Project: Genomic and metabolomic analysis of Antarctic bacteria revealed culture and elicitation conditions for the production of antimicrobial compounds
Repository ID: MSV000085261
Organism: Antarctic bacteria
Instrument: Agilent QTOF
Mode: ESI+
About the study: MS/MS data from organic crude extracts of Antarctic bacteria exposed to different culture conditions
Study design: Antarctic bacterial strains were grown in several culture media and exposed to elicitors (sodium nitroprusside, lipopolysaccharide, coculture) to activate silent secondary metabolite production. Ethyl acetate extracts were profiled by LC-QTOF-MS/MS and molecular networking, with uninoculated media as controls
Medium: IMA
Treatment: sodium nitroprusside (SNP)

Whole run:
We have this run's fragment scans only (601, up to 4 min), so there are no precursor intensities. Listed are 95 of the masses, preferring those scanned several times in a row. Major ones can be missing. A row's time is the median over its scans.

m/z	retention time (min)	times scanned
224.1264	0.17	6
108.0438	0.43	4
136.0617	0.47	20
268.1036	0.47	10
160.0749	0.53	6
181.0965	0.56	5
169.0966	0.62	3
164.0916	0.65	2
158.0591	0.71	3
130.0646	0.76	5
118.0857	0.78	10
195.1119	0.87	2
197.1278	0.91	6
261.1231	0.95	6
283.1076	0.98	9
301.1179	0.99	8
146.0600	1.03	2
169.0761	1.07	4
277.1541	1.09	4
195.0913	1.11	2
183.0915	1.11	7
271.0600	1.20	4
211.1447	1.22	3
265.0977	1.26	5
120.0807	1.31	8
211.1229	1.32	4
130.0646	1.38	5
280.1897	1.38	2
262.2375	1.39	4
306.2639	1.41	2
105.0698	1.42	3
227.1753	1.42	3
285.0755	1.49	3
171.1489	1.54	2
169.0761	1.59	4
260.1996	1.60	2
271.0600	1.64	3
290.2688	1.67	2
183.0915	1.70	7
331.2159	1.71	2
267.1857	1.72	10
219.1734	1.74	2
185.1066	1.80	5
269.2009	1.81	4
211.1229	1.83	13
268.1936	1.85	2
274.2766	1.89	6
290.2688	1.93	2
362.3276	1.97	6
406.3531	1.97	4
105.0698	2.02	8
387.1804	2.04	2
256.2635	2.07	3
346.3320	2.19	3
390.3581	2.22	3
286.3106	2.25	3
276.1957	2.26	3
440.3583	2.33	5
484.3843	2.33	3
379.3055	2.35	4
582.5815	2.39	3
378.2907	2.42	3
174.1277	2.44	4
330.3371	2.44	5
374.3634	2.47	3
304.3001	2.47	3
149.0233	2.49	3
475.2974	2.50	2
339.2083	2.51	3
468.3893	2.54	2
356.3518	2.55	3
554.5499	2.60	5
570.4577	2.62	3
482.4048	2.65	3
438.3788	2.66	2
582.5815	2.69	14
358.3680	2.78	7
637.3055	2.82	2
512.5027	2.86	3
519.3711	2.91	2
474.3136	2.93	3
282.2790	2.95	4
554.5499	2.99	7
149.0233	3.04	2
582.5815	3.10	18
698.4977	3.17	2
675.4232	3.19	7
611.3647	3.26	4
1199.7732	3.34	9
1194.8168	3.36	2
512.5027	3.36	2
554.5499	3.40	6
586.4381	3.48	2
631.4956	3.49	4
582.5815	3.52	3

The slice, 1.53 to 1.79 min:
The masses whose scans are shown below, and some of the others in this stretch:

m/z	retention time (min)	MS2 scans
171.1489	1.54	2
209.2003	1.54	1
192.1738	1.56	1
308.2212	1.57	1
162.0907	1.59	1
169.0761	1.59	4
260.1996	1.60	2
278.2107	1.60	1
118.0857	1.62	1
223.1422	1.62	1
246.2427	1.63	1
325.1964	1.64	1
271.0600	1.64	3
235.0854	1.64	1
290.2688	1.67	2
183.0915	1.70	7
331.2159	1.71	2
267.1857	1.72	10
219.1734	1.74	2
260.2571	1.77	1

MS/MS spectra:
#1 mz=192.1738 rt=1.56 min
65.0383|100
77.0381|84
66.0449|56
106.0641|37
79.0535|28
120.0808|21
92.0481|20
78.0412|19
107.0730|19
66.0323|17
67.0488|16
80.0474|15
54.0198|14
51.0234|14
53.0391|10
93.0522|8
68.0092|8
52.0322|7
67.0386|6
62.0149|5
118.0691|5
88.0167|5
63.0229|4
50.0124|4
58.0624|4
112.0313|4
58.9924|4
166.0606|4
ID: The ion is C13H22N+. Likely class: Pyridines and derivatives.
Peak formulas, by exact mass: 51.0234 = C4H3+; 53.0391 = C4H5+; 63.0229 = C5H3+; 65.0383 = C5H5+; 66.0323 = C4H4N+; 77.0381 = C6H5+; 79.0535 = C6H7+; 92.0481 = C6H6N+; 106.0641 = C7H8N+; 120.0808 = C8H10N+

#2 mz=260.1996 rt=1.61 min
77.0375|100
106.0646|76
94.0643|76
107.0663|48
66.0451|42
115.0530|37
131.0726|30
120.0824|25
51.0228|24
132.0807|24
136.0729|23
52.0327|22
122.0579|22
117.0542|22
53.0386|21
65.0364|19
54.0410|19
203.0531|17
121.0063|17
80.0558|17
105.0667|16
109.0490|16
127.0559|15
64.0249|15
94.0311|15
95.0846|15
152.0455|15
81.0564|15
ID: Tentative composition C17H26NO+. Much of the strong signal is not assigned to this ion.

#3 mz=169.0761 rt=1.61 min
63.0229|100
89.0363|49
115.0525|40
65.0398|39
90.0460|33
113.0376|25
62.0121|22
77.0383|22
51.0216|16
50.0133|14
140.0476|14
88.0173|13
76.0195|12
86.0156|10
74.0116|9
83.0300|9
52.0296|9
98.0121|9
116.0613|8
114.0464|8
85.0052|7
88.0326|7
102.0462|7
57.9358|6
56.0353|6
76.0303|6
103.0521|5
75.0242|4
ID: Tentatively Norharman, c1ccc2c(c1)[nH]c1cnccc12 (C11H8N2, [M+H]+).
Candidates for C11H8N2 [M+H]+, with the chance of each: Norharman, c1ccc2c(c1)[nH]c1cnccc12 0.51; C1=Cc2c[nH]c3cccc(c23)C=N1 0.04; not listed 0.45
Peak formulas, by exact mass: 51.0216 = C4H3+; 63.0229 = C5H3+; 65.0398 = C5H5+; 77.0383 = C6H5+; 113.0376 = C9H5+; 115.0525 = C9H7+; 140.0476 = C10H6N+

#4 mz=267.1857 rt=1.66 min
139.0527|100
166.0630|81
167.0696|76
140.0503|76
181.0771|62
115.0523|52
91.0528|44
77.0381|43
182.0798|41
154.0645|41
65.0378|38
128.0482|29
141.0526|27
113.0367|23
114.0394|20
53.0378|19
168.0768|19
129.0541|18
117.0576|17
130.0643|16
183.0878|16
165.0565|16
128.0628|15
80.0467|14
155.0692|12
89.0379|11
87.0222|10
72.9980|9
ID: Reads as calcium adduct ion (CaC14H29NO+).

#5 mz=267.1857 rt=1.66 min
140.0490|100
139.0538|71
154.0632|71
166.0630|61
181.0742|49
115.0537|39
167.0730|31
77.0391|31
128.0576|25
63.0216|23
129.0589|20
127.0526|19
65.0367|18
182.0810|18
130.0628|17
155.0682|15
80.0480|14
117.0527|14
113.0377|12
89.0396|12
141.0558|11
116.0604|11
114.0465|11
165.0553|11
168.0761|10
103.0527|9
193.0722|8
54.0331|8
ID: Reads as calcium adduct ion (CaC14H29NO+).

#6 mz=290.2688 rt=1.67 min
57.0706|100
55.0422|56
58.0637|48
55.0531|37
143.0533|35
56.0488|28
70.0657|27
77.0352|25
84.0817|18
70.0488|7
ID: Tentatively 2-[decyl-[2-(2-hydroxyethoxy)ethyl]amino]ethanol, CCCCCCCCCCN(CCO)CCOCCO or a related isomer (C16H35NO3, [M+H]+).
Candidates for C16H35NO3 [M+H]+, with the chance of each: 2-[decyl-[2-(2-hydroxyethoxy)ethyl]amino]ethanol, CCCCCCCCCCN(CCO)CCOCCO 0.43; 2-[2-decoxyethyl(2-hydroxyethyl)amino]ethanol, CCCCCCCCCCOCCN(CCO)CCO 0.30; not listed 0.27
Peak formulas, by exact mass: 55.0531 = C4H7+; 56.0488 = C3H6N+; 57.0706 = C4H9+; 58.0637 = C3H8N+; 70.0657 = C4H8N+; 84.0817 = C5H10N+

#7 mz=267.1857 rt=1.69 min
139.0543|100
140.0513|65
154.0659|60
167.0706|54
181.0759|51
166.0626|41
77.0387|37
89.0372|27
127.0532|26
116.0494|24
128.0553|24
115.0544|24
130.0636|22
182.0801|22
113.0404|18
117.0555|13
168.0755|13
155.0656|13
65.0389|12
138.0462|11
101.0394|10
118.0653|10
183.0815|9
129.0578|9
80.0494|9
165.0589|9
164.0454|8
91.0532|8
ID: Reads as calcium adduct ion (CaC14H29NO+).

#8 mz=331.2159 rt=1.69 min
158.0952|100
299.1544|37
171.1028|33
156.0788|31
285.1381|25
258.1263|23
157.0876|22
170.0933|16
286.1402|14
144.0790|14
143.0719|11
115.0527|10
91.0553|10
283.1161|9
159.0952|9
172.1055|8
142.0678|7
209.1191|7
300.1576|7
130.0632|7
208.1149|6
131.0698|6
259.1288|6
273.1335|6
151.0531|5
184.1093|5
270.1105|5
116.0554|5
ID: Tentatively CN1C(=CC2=[N+](C)c3ccccc3C2(C)C)C(C)(C)c2ccccc21 (C23H27N2, [M]+).
Candidates for C23H27N2 [M]+, with the chance of each: CN1C(=CC2=[N+](C)c3ccccc3C2(C)C)C(C)(C)c2ccccc21 0.59; not listed 0.41
Peak formulas, by exact mass: 91.0553 = C7H7+; 115.0527 = C9H7+; 130.0632 = C9H8N+; 144.0790 = C10H10N+; 151.0531 = C12H7+; 156.0788 = C11H10N+; 158.0952 = C11H12N+; 258.1263 = C19H16N+

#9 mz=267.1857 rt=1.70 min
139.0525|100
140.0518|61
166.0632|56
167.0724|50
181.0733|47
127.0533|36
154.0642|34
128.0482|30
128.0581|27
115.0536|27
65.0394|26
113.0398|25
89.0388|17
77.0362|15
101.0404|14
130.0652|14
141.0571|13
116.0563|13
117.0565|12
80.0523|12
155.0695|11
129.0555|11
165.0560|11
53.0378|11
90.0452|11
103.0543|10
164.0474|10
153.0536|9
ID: Reads as calcium adduct ion (CaC14H29NO+).

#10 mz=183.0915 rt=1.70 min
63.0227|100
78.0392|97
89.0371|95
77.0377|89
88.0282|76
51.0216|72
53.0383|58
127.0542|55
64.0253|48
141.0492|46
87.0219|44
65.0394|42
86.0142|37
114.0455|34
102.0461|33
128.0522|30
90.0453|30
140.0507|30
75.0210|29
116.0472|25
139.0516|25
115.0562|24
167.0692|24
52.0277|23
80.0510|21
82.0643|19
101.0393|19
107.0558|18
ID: Likely formula C12H10N2 ([M+H]+, ion C12H11N2+).
Candidates for C12H10N2 [M+H]+, with the chance of each: 5,10-dihydrophenazine, c1ccc2c(c1)Nc1ccccc1N2 0.07; 9H-carbazol-3-amine, Nc1ccc2[nH]c3ccccc3c2c1 0.05; not listed 0.88
Peak formulas, by exact mass: 51.0216 = C4H3+; 53.0383 = C4H5+; 63.0227 = C5H3+; 65.0394 = C5H5+; 77.0377 = C6H5+; 89.0371 = C7H5+; 101.0393 = C8H5+; 127.0542 = C10H7+

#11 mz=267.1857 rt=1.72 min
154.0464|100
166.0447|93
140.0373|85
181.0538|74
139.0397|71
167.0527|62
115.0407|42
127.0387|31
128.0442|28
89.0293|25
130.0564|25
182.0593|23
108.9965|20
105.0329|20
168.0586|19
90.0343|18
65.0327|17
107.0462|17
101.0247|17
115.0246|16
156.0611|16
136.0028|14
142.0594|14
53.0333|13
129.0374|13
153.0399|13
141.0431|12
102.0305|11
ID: Tentative composition C18H23N2+. A better scan would help confirm this. Much of the strong signal is not assigned to this ion.

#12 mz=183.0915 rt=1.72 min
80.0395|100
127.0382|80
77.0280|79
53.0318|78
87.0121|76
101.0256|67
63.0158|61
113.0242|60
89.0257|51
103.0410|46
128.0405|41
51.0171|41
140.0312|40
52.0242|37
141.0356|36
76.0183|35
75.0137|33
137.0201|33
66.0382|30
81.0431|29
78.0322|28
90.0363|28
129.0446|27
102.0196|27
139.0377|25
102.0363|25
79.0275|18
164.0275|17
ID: The ion is C12H11N2+. A better scan would help confirm this. Much of the strong signal is not assigned to this ion.

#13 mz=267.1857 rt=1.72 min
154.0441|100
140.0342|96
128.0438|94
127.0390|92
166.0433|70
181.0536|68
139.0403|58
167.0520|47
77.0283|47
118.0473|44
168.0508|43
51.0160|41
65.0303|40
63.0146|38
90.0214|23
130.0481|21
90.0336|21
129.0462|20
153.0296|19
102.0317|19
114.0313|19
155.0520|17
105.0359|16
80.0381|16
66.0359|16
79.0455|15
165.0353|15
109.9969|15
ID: Tentative composition C18H23N2+. A better scan would help confirm this. Much of the strong signal is not assigned to this ion.

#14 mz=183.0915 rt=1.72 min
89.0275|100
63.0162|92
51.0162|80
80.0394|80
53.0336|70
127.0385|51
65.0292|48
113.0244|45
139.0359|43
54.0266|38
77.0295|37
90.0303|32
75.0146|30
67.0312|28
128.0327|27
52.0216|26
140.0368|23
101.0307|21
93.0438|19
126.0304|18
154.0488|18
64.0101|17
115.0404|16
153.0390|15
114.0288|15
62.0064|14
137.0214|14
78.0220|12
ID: The ion is C12H11N2+. A better scan would help confirm this. Much of the strong signal is not assigned to this ion.

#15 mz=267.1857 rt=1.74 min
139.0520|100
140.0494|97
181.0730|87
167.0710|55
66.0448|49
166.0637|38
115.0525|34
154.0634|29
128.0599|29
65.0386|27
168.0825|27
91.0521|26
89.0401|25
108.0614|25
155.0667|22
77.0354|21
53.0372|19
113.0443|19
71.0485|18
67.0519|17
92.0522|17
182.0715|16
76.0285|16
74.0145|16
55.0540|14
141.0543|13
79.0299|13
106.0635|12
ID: The ion is C18H23N2+. A better scan would help confirm this. Much of the strong signal is not assigned to this ion.

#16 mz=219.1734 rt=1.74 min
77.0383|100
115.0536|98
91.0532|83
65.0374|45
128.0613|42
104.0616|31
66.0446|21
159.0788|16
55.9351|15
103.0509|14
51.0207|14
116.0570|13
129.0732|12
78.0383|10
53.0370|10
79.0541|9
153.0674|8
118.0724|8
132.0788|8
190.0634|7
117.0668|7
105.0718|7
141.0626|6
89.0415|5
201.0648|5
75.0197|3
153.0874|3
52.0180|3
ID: The ion is C15H23O+.
Peak formulas, by exact mass: 53.0370 = C4H5+; 65.0374 = C5H5+; 77.0383 = C6H5+; 79.0541 = C6H7+; 91.0532 = C7H7+; 115.0536 = C9H7+

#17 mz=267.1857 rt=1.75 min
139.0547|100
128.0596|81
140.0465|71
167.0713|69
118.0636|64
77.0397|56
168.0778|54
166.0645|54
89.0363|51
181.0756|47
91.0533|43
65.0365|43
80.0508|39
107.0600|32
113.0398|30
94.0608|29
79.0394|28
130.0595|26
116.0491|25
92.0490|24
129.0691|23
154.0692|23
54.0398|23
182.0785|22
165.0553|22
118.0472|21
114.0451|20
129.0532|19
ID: Reads as calcium adduct ion (CaC14H29NO+).

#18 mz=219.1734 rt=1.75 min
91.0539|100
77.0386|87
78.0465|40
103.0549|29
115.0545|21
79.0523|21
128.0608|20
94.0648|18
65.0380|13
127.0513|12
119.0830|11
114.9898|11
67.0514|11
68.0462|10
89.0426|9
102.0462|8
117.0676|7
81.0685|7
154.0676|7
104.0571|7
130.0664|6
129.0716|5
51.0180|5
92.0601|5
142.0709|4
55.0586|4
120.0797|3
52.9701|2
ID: The ion is C15H23O+.
Peak formulas, by exact mass: 65.0380 = C5H5+; 77.0386 = C6H5+; 81.0685 = C6H9+; 91.0539 = C7H7+; 103.0549 = C8H7+; 115.0545 = C9H7+

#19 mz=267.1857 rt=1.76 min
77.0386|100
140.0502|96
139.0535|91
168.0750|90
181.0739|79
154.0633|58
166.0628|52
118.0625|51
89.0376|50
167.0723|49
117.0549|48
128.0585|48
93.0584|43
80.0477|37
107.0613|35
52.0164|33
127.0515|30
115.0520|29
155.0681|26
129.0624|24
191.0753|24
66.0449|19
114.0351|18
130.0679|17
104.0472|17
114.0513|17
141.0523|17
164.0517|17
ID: The ion is C18H23N2+. A better scan would help confirm this.
Peak formulas, by exact mass: 52.0164 = C3H2N+; 77.0386 = C6H5+; 80.0477 = C5H6N+; 89.0376 = C7H5+; 107.0613 = C6H7N2+; 139.0535 = C11H7+; 140.0502 = C10H6N+; 154.0633 = C11H8N+; 181.0739 = C12H9N2+

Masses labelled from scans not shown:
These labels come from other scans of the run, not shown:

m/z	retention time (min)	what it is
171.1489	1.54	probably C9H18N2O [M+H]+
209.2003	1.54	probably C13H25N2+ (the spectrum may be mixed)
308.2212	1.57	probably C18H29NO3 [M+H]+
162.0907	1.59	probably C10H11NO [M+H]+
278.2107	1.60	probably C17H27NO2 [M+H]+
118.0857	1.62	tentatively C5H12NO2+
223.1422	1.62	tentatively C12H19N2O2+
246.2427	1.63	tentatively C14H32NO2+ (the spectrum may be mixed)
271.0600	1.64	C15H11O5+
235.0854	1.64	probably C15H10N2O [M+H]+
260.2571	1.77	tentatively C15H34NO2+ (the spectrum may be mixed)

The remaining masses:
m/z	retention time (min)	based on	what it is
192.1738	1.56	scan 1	C13H22N+
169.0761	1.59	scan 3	tentatively Norharman, C11H8N2 [M+H]+
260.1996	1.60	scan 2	tentatively C17H26NO+ (the spectrum may be mixed)
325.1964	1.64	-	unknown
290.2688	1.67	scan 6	tentatively 2-[decyl-[2-(2-hydroxyethoxy)ethyl]amino]ethanol or an isomer, C16H35NO3 [M+H]+, usually a lab contaminant
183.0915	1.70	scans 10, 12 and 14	probably C12H10N2 [M+H]+
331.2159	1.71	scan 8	tentatively CN1C(=CC2=[N+](C)c3ccccc3C2(C)C)C(C)(C)c2ccccc21, C23H27N2 [M]+, usually a lab contaminant
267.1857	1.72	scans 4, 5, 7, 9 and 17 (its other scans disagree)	probably a calcium adduct ion
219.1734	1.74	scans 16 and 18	C15H23O+